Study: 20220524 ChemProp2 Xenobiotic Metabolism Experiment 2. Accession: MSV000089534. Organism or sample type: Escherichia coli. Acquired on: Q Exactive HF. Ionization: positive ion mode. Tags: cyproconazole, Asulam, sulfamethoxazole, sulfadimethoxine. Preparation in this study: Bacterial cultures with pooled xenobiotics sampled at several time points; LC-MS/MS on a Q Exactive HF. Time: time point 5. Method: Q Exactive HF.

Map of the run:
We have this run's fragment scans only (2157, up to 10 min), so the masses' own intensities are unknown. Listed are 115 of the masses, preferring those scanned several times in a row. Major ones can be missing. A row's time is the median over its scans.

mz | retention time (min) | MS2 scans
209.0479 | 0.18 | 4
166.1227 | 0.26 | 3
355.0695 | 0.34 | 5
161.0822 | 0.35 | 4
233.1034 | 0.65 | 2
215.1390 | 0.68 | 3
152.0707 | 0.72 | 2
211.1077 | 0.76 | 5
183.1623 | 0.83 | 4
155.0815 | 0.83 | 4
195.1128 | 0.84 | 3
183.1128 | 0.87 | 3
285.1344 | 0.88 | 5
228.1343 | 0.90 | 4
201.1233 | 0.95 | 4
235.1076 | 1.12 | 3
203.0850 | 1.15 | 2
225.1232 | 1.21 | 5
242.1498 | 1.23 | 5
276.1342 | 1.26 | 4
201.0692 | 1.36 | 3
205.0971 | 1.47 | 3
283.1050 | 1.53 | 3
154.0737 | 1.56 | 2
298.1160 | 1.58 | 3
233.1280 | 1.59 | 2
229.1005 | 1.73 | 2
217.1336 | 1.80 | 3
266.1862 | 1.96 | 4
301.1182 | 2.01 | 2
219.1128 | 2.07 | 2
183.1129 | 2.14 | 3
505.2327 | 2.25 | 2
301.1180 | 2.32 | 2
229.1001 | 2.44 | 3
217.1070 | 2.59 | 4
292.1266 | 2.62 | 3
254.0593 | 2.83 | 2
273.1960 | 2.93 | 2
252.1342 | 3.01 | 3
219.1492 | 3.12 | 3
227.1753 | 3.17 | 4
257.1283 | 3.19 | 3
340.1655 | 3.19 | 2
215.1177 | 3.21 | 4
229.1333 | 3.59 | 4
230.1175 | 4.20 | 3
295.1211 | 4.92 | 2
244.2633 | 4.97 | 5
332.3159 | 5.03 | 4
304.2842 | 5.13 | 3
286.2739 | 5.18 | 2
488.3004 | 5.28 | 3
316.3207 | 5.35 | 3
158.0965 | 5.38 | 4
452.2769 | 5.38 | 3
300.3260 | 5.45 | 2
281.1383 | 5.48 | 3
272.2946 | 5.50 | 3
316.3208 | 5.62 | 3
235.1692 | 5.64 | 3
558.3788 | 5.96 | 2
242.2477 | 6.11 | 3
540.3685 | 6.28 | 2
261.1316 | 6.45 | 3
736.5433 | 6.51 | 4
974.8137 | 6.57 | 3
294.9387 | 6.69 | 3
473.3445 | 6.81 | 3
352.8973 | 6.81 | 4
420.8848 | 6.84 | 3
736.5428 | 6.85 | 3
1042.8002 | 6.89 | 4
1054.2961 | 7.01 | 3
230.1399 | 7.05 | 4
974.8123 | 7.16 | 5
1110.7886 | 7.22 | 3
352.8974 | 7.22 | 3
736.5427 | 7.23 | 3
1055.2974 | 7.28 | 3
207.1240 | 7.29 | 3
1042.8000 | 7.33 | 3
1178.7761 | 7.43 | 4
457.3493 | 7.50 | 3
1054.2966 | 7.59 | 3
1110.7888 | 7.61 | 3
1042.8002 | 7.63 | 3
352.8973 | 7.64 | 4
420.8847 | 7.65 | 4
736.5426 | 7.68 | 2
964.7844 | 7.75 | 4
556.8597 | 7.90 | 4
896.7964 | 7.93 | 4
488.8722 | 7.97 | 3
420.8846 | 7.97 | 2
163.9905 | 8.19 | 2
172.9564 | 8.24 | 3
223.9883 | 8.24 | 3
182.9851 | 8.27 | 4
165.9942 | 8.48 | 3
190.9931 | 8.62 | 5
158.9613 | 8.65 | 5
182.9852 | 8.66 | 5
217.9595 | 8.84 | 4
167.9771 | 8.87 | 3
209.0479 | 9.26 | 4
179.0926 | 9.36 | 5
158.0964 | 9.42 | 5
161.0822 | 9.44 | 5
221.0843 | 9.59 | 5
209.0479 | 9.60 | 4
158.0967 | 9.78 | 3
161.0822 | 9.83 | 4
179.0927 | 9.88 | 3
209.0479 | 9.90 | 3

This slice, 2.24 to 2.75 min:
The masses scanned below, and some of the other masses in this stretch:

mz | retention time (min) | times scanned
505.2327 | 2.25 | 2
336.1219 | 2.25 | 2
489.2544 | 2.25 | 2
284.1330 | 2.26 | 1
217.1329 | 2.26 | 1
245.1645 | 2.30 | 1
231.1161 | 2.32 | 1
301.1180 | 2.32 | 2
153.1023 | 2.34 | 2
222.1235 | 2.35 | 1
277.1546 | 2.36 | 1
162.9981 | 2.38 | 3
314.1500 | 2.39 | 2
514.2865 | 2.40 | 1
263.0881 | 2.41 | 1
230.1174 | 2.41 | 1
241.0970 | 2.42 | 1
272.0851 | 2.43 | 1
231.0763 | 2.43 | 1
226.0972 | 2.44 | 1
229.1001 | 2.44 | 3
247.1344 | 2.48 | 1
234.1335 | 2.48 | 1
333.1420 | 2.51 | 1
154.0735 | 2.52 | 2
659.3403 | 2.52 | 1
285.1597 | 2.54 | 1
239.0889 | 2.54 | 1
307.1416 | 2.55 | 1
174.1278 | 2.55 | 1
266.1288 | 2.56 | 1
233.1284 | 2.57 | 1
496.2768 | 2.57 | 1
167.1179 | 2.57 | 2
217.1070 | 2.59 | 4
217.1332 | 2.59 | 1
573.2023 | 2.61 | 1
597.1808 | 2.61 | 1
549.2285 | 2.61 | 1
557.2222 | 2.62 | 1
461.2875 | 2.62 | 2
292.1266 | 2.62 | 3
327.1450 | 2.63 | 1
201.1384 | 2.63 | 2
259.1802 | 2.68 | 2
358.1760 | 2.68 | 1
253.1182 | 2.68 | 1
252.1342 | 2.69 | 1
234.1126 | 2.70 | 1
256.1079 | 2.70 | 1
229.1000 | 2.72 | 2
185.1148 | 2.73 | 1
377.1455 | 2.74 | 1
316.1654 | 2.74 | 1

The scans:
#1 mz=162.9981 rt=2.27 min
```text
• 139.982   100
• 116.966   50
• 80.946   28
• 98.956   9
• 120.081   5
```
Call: Reads as inorganic or metal-containing ion. Estimated probability 0.80.

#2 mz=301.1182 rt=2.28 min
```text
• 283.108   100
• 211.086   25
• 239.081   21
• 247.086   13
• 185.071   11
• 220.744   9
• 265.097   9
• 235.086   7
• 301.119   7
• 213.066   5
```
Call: Tentatively 3,4,5-trihydroxy-1-(9H-pyrido[3,4-b]indol-1-yl)pentan-1-one, O=C(CC(O)C(O)CO)c1nccc2c1[nH]c1ccccc12 (C16H16N2O4, [M+H]+). Estimated probability 0.64. Class: Harmala alkaloids.
Structure candidates for C16H16N2O4 [M+H]+, most likely first:
- 3,4,5-trihydroxy-1-(9H-pyrido[3,4-b]indol-1-yl)pentan-1-one, O=C(CC(O)C(O)CO)c1nccc2c1[nH]c1ccccc12 (64%)
- 3,4,5-trihydroxy-2-(9H-pyrido[3,4-b]indol-1-yl)pentanal, O=CC(c1nccc2c1[nH]c1ccccc12)C(O)C(O)CO (3%)
- none of these (33%)
Assigned peaks:
- 301.119 precursor
- 283.108 C16H15N2O3+ (loss of H2O)
- 265.097 C16H13N2O2+ (loss of 2 H2O)
- 247.086 C16H11N2O+ (loss of 3 H2O)
- 239.081 C14H11N2O2+ (loss of C2H6O2)
- 235.086 C15H11N2O+
- 213.066 C12H9N2O2+ (loss of C4H8O2)
- 211.086 C13H11N2O+ (loss of C3H6O3)
- 185.071 C11H9N2O+ (loss of C5H8O3)

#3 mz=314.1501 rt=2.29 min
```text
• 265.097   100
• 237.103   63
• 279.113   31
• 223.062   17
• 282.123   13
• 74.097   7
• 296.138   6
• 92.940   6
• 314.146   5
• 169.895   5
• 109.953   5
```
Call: Ion formula probably C17H20N3O3+. Estimated probability 0.73.
Assigned peaks:
- 279.113 C17H15N2O2+ (loss of H2O + NH3)
- 265.097 C16H13N2O2+
- 237.103 C15H13N2O+ (loss of C2H7NO2)
- 74.097 C4H12N+

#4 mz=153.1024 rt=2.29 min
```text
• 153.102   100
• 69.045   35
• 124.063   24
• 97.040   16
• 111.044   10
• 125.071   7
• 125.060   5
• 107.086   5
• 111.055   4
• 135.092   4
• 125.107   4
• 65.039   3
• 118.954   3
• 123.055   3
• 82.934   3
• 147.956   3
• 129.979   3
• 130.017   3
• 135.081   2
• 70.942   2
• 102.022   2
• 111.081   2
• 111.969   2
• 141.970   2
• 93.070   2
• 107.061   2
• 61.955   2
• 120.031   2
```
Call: The ion is C8H13N2O+. Estimated probability 0.99.
Assigned peaks:
- 153.102 precursor
- 135.092 C8H11N2+ (loss of H2O)
- 125.107 C7H13N2+ (loss of CO)
- 125.071 C6H9N2O+ (loss of C2H4)
- 124.063 C6H8N2O+•
- 123.055 C6H7N2O+ (loss of C2H6)
- 111.081 C7H11O+ (loss of CH2N2)
- 111.055 C5H7N2O+ (loss of C3H6)
- 107.061 C6H7N2+ (loss of C2H6O)
- 97.040 C4H5N2O+ (loss of C4H8)
- 93.070 C7H9+ (loss of CH4N2O)
- 69.045 C3H5N2+ (loss of C5H8O)
- 65.039 C5H5+ (loss of C3H8N2O)

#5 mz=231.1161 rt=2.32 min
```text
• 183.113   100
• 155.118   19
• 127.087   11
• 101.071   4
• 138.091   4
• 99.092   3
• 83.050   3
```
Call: The ion is C10H19N2O2S+. Estimated probability 1.00. Class: Carboximidic acids and derivatives.
Assigned peaks:
- 183.113 C9H15N2O2+ (loss of CH4S)
- 155.118 C8H15N2O+ (loss of C2H4OS)
- 127.087 C6H11N2O+ (loss of C4H8OS)
- 101.071 C4H9N2O+ (loss of C6H10OS)

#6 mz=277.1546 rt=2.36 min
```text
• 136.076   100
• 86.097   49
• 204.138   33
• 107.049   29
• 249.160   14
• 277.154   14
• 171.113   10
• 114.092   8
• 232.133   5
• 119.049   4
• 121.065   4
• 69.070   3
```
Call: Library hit: Cyclo(Tyr-Leu); C15H20N2O3; [M+H]+; CC(C)CC1NC(=O)C(Cc2ccc(O)cc2)NC1=O. Regioisomers cannot be ruled out by MS2. (Organic acids and derivatives / Carboxylic acids and derivatives).
Assigned peaks:
- 277.154 precursor
- 249.160 C14H21N2O2+ (loss of CO)
- 232.133 C14H18NO2+ (loss of CH3NO)
- 204.138 C13H18NO+ (loss of C2H3NO2)
- 171.113 C8H15N2O2+ (loss of C7H6O)
- 136.076 C8H10NO+ (loss of C7H11NO2)
- 121.065 C8H9O+ (loss of C7H12N2O2)
- 119.049 C8H7O+ (loss of C7H14N2O2)
- 114.092 C6H12NO+ (loss of C9H9NO2)
- 107.049 C7H7O+ (loss of C8H14N2O2)
- 86.097 C5H12N+ (loss of C10H9NO3)
- 69.070 C5H9+

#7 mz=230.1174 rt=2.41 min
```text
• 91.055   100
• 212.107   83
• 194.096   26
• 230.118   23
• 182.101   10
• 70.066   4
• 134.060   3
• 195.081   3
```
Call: C14H16NO2+; most likely C14H15NO2 as [M+H]+. No structure assigned. Estimated probability 0.91.
Assigned peaks:
- 230.118 precursor
- 212.107 C14H14NO+ (loss of H2O)
- 194.096 C14H12N+ (loss of 2 H2O)
- 91.055 C7H7+ (loss of C7H9NO2)

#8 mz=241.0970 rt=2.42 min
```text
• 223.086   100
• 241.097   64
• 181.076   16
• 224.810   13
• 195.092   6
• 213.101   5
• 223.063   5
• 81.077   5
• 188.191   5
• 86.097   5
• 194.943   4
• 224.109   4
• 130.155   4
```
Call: C14H13N2O2+; most likely C14H12N2O2 as [M+H]+. No structure assigned. Estimated probability 0.81.
Structure candidates for C14H12N2O2 [M+H]+, most likely first:
- O=C(O)CCc1nccc2c1[nH]c1ccccc12 (15%)
- none of these (85%)
Assigned peaks:
- 241.097 precursor
- 223.086 C14H11N2O+ (loss of H2O)
- 195.092 C13H11N2+ (loss of CH2O2)
- 181.076 C12H9N2+ (loss of C2H4O2)

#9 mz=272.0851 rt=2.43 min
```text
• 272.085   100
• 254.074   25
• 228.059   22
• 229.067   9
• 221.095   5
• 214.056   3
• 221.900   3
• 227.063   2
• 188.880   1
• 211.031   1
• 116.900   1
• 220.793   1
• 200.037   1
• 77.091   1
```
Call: C14H14N3OS+; most likely C14H13N3OS as [M+H]+. No structure assigned. Estimated probability 0.81.
Assigned peaks:
- 272.085 precursor
- 254.074 C14H12N3S+ (loss of H2O)
- 229.067 C12H11N3S+•
- 228.059 C12H10N3S+ (loss of C2H4O)
- 221.095 C14H11N3+•
- 214.056 C12H10N2S+•

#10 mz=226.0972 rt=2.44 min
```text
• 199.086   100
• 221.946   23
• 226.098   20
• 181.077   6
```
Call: C13H12N3O+; most likely C13H11N3O as [M+H]+. No structure assigned. Estimated probability 0.89.
Structure candidates for C13H11N3O [M+H]+, most likely first:
- 3,6-diamino-10H-acridin-9-one, Nc1ccc2c(=O)c3ccc(N)cc3[nH]c2c1 (26%)
- none of these (74%)
Assigned peaks:
- 226.098 precursor
- 199.086 C12H11N2O+ (loss of HCN)
- 181.077 C12H9N2+ (loss of CH3NO)

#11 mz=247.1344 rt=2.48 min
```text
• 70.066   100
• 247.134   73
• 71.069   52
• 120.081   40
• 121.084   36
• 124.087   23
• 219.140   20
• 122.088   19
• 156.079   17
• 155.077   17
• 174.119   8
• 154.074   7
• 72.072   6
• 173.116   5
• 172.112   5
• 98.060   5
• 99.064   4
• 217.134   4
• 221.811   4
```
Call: Mass differences fit CO to 219.140. Fragments with one fitting formula: 124.087 C6H10N3+.

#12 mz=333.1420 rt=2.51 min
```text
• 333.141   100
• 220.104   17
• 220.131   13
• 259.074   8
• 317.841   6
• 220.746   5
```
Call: The ion is C15H22N2NaO5+. Another ion of the same compound would help confirm this.

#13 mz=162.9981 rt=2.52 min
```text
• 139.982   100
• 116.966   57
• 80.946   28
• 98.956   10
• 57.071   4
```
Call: Reads as inorganic or metal-containing ion. Estimated probability 0.80.

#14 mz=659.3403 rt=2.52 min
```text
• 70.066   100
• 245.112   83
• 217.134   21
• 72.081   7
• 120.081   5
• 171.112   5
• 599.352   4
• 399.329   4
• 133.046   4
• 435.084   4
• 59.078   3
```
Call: [M+H]+ of C32H46N6O9; probably CC(NC(=O)C(N)C(C)C)C(=O)N1CCCC1C(=O)NC(Cc1ccccc1)C(=O)N1CCCC1C(=O)NC(CCC(=O)O)C(=O)O or a near isomer. Estimated probability 0.73. Class: Carboxylic acids and derivatives.
Assigned peaks:
- 245.112 C8H15N5O4+•
- 217.134 C13H17N2O+
- 171.112 C8H15N2O2+
- 120.081 C8H10N+
- 72.081 C4H10N+
- 70.066 C4H8N+

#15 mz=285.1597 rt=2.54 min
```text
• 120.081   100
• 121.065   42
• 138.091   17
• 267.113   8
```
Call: Tentatively 2-amino-N-[2-(4-hydroxyphenyl)ethyl]-3-phenylpropanamide, NC(Cc1ccccc1)C(=O)NCCc1ccc(O)cc1 (C17H20N2O2, [M+H]+). Estimated probability 0.63. Class: Carboxylic acids and derivatives.
Structure candidates for C17H20N2O2 [M+H]+, most likely first:
- 2-amino-N-[2-(4-hydroxyphenyl)ethyl]-3-phenylpropanamide, NC(Cc1ccccc1)C(=O)NCCc1ccc(O)cc1 (63%)
- none of these (37%)
Assigned peaks:
- 138.091 C8H12NO+ (loss of C9H9NO)
- 121.065 C8H9O+ (loss of C9H12N2O)
- 120.081 C8H10N+ (loss of C9H11NO2)

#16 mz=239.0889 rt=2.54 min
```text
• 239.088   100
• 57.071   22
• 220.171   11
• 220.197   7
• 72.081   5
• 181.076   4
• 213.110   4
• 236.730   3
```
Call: The ion is C10H16NaO5+. Another ion of the same compound would help confirm this.

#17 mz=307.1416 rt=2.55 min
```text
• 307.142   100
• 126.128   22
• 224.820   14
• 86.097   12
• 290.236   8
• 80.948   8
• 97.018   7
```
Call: Elutes with scan 15, and together they fit one molecule, C17H20N2O2, as [M+H]+ there and [M+Na]+ here. That would make the ion C17H20N2NaO2+.

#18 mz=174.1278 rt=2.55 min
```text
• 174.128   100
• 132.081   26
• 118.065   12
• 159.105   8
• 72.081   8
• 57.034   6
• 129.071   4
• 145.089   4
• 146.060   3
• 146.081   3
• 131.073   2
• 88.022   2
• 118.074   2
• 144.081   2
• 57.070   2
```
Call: [M+H]+ of C12H15N, probably 2,2,4-Trimethyl-1,2-dihydroquinoline, CC1=CC(C)(C)Nc2ccccc21. Estimated probability 0.75.
Structure candidates for C12H15N [M+H]+, most likely first:
- 2,2,4-Trimethyl-1,2-dihydroquinoline, CC1=CC(C)(C)Nc2ccccc21 (75%)
- none of these (25%)
Assigned peaks:
- 174.128 precursor
- 159.105 C11H13N+•
- 145.089 C10H11N+•
- 144.081 C10H10N+ (loss of C2H6)
- 132.081 C9H10N+ (loss of C3H6)
- 129.071 C10H9+ (loss of C2H7N)
- 118.065 C8H8N+ (loss of C4H8)
- 72.081 C4H10N+ (loss of C8H6)
- 57.070 C4H9+ (loss of C8H7N)

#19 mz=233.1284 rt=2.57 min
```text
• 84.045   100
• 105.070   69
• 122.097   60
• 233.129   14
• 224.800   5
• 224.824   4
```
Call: [M+H]+ of C13H16N2O2, probably 5-oxo-N-(2-phenylethyl)pyrrolidine-2-carboxamide, O=C1CCC(C(=O)NCCc2ccccc2)N1. Estimated probability 0.75. Class: Carboxylic acids and derivatives.
Structure candidates for C13H16N2O2 [M+H]+, most likely first:
- 5-oxo-N-(2-phenylethyl)pyrrolidine-2-carboxamide, O=C1CCC(C(=O)NCCc2ccccc2)N1 (75%)
- none of these (25%)
Assigned peaks:
- 233.129 precursor
- 122.097 C8H12N+ (loss of C5H5NO2)
- 105.070 C8H9+ (loss of C5H8N2O2)
- 84.045 C4H6NO+ (loss of C9H11NO)

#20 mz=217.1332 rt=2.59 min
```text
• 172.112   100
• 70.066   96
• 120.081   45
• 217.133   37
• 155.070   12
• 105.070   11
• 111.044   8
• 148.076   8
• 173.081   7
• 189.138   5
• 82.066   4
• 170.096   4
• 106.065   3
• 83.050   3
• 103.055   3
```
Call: C13H17N2O+; most likely C13H16N2O as [M+H]+. No structure assigned. Estimated probability 0.76.
Assigned peaks:
- 217.133 precursor
- 189.138 C12H17N2+ (loss of CO)
- 172.112 C12H14N+ (loss of CH3NO)
- 148.076 C9H10NO+ (loss of C4H7N)
- 120.081 C8H10N+ (loss of C5H7NO)
- 105.070 C8H9+ (loss of C5H8N2O)
- 70.066 C4H8N+ (loss of C9H9NO)

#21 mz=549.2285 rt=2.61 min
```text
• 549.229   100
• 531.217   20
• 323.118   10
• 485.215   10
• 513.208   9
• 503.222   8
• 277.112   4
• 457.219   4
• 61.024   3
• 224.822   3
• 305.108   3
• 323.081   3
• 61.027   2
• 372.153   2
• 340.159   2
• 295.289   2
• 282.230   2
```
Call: Mass differences fit 2 H2O to 513.208, CH2O2 to 503.222.

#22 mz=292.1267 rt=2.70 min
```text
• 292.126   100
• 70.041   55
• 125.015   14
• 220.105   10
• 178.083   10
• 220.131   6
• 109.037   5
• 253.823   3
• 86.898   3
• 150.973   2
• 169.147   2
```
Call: Ion formula probably C12H19N3NaO4+. This scan alone may not settle the call. Estimated probability 0.88.
Assigned peaks:
- 292.126 precursor
- 220.131 C11H19NNaO2+ (loss of CN2O2)
- 220.105 C9H15N3NaO2+ (loss of C3H4O2)
- 109.037 C3H6N2NaO+ (loss of C9H13NO3)

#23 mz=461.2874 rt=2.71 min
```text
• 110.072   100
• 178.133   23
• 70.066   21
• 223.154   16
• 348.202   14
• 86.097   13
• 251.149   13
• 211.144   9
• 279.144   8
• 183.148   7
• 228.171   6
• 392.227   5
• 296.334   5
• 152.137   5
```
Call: Ion formula probably C23H37N6O4+. This scan alone may not settle the call. Estimated probability 0.73.
Assigned peaks:
- 348.202 C17H26N5O3+ (loss of C6H11NO)
- 228.171 C11H22N3O2+
- 211.144 C11H19N2O2+
- 178.133 C10H16N3+
- 110.072 C5H8N3+
- 86.097 C5H12N+
- 70.066 C4H8N+

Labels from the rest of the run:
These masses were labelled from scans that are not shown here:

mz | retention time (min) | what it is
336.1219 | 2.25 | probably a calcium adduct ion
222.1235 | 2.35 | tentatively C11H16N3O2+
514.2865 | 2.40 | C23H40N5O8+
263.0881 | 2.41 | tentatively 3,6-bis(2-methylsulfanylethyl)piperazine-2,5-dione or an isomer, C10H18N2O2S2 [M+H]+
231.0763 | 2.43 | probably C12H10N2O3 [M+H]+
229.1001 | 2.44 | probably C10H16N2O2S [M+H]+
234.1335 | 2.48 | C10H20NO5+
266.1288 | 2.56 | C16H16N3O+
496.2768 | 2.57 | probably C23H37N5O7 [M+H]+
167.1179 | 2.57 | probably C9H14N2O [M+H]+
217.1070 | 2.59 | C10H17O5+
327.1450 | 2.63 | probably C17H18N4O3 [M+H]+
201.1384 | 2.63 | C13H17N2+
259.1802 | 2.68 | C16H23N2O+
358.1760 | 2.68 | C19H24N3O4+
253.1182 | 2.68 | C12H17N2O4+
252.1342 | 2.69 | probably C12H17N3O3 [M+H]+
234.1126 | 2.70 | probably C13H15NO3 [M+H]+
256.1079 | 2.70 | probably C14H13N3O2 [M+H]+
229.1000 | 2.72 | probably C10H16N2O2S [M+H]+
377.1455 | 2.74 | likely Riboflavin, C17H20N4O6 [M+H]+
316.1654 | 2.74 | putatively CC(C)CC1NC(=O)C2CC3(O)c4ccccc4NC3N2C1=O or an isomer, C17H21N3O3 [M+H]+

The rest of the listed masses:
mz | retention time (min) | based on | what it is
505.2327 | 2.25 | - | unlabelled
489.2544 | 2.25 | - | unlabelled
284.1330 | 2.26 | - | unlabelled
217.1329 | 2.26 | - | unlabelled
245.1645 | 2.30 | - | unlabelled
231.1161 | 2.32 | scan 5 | C10H19N2O2S+
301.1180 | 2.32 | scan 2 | tentatively 3,4,5-trihydroxy-1-(9H-pyrido[3,4-b]indol-1-yl)pentan-1-one, C16H16N2O4 [M+H]+
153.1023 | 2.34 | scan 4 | C8H13N2O+
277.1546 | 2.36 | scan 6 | putatively Cyclo(Tyr-Leu) or an isomer, C15H20N2O3 [M+H]+
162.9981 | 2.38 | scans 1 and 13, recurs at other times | probably an inorganic or metal-containing ion (perhaps background, or a peak's tail)
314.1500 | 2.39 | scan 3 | tentatively C17H20N3O3+
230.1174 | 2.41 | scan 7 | probably C14H15NO2 [M+H]+
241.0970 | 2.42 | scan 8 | probably C14H12N2O2 [M+H]+
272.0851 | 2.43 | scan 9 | probably C14H13N3OS [M+H]+
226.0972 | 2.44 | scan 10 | probably C13H11N3O [M+H]+
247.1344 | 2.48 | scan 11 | unlabelled
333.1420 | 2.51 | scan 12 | probably C15H22N2NaO5+
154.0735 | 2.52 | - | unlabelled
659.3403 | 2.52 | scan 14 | likely CC(NC(=O)C(N)C(C)C)C(=O)N1CCCC1C(=O)NC(Cc1ccccc1)C(=O)N1CCCC1C(=O)NC(CCC(=O)O)C(=O)O or an isomer, C32H46N6O9 [M+H]+
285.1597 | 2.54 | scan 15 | tentatively 2-amino-N-[2-(4-hydroxyphenyl)ethyl]-3-phenylpropanamide, C17H20N2O2 [M+H]+
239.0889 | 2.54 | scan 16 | probably C10H16NaO5+
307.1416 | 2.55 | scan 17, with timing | probably [M+Na]+ of the molecule that gives 285.1597 (C17H20N2O2)
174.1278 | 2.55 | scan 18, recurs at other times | likely 2,2,4-Trimethyl-1,2-dihydroquinoline, C12H15N [M+H]+, usually a lab contaminant (perhaps background, or a peak's tail)
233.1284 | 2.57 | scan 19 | likely 5-oxo-N-(2-phenylethyl)pyrrolidine-2-carboxamide, C13H16N2O2 [M+H]+
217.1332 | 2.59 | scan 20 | probably C13H16N2O [M+H]+
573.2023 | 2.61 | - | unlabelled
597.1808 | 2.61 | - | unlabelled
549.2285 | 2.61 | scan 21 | unlabelled
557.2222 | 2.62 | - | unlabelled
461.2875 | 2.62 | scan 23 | tentatively C23H37N6O4+
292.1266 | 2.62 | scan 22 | tentatively C12H19N3NaO4+
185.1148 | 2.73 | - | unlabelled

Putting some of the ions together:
- At 2.54 min, 2 masses probably come from one molecule, tentatively 2-amino-N-[2-(4-hydroxyphenyl)ethyl]-3-phenylpropanamide (C17H20N2O2): 285.1597 [M+H]+ and 307.1416 [M+Na]+.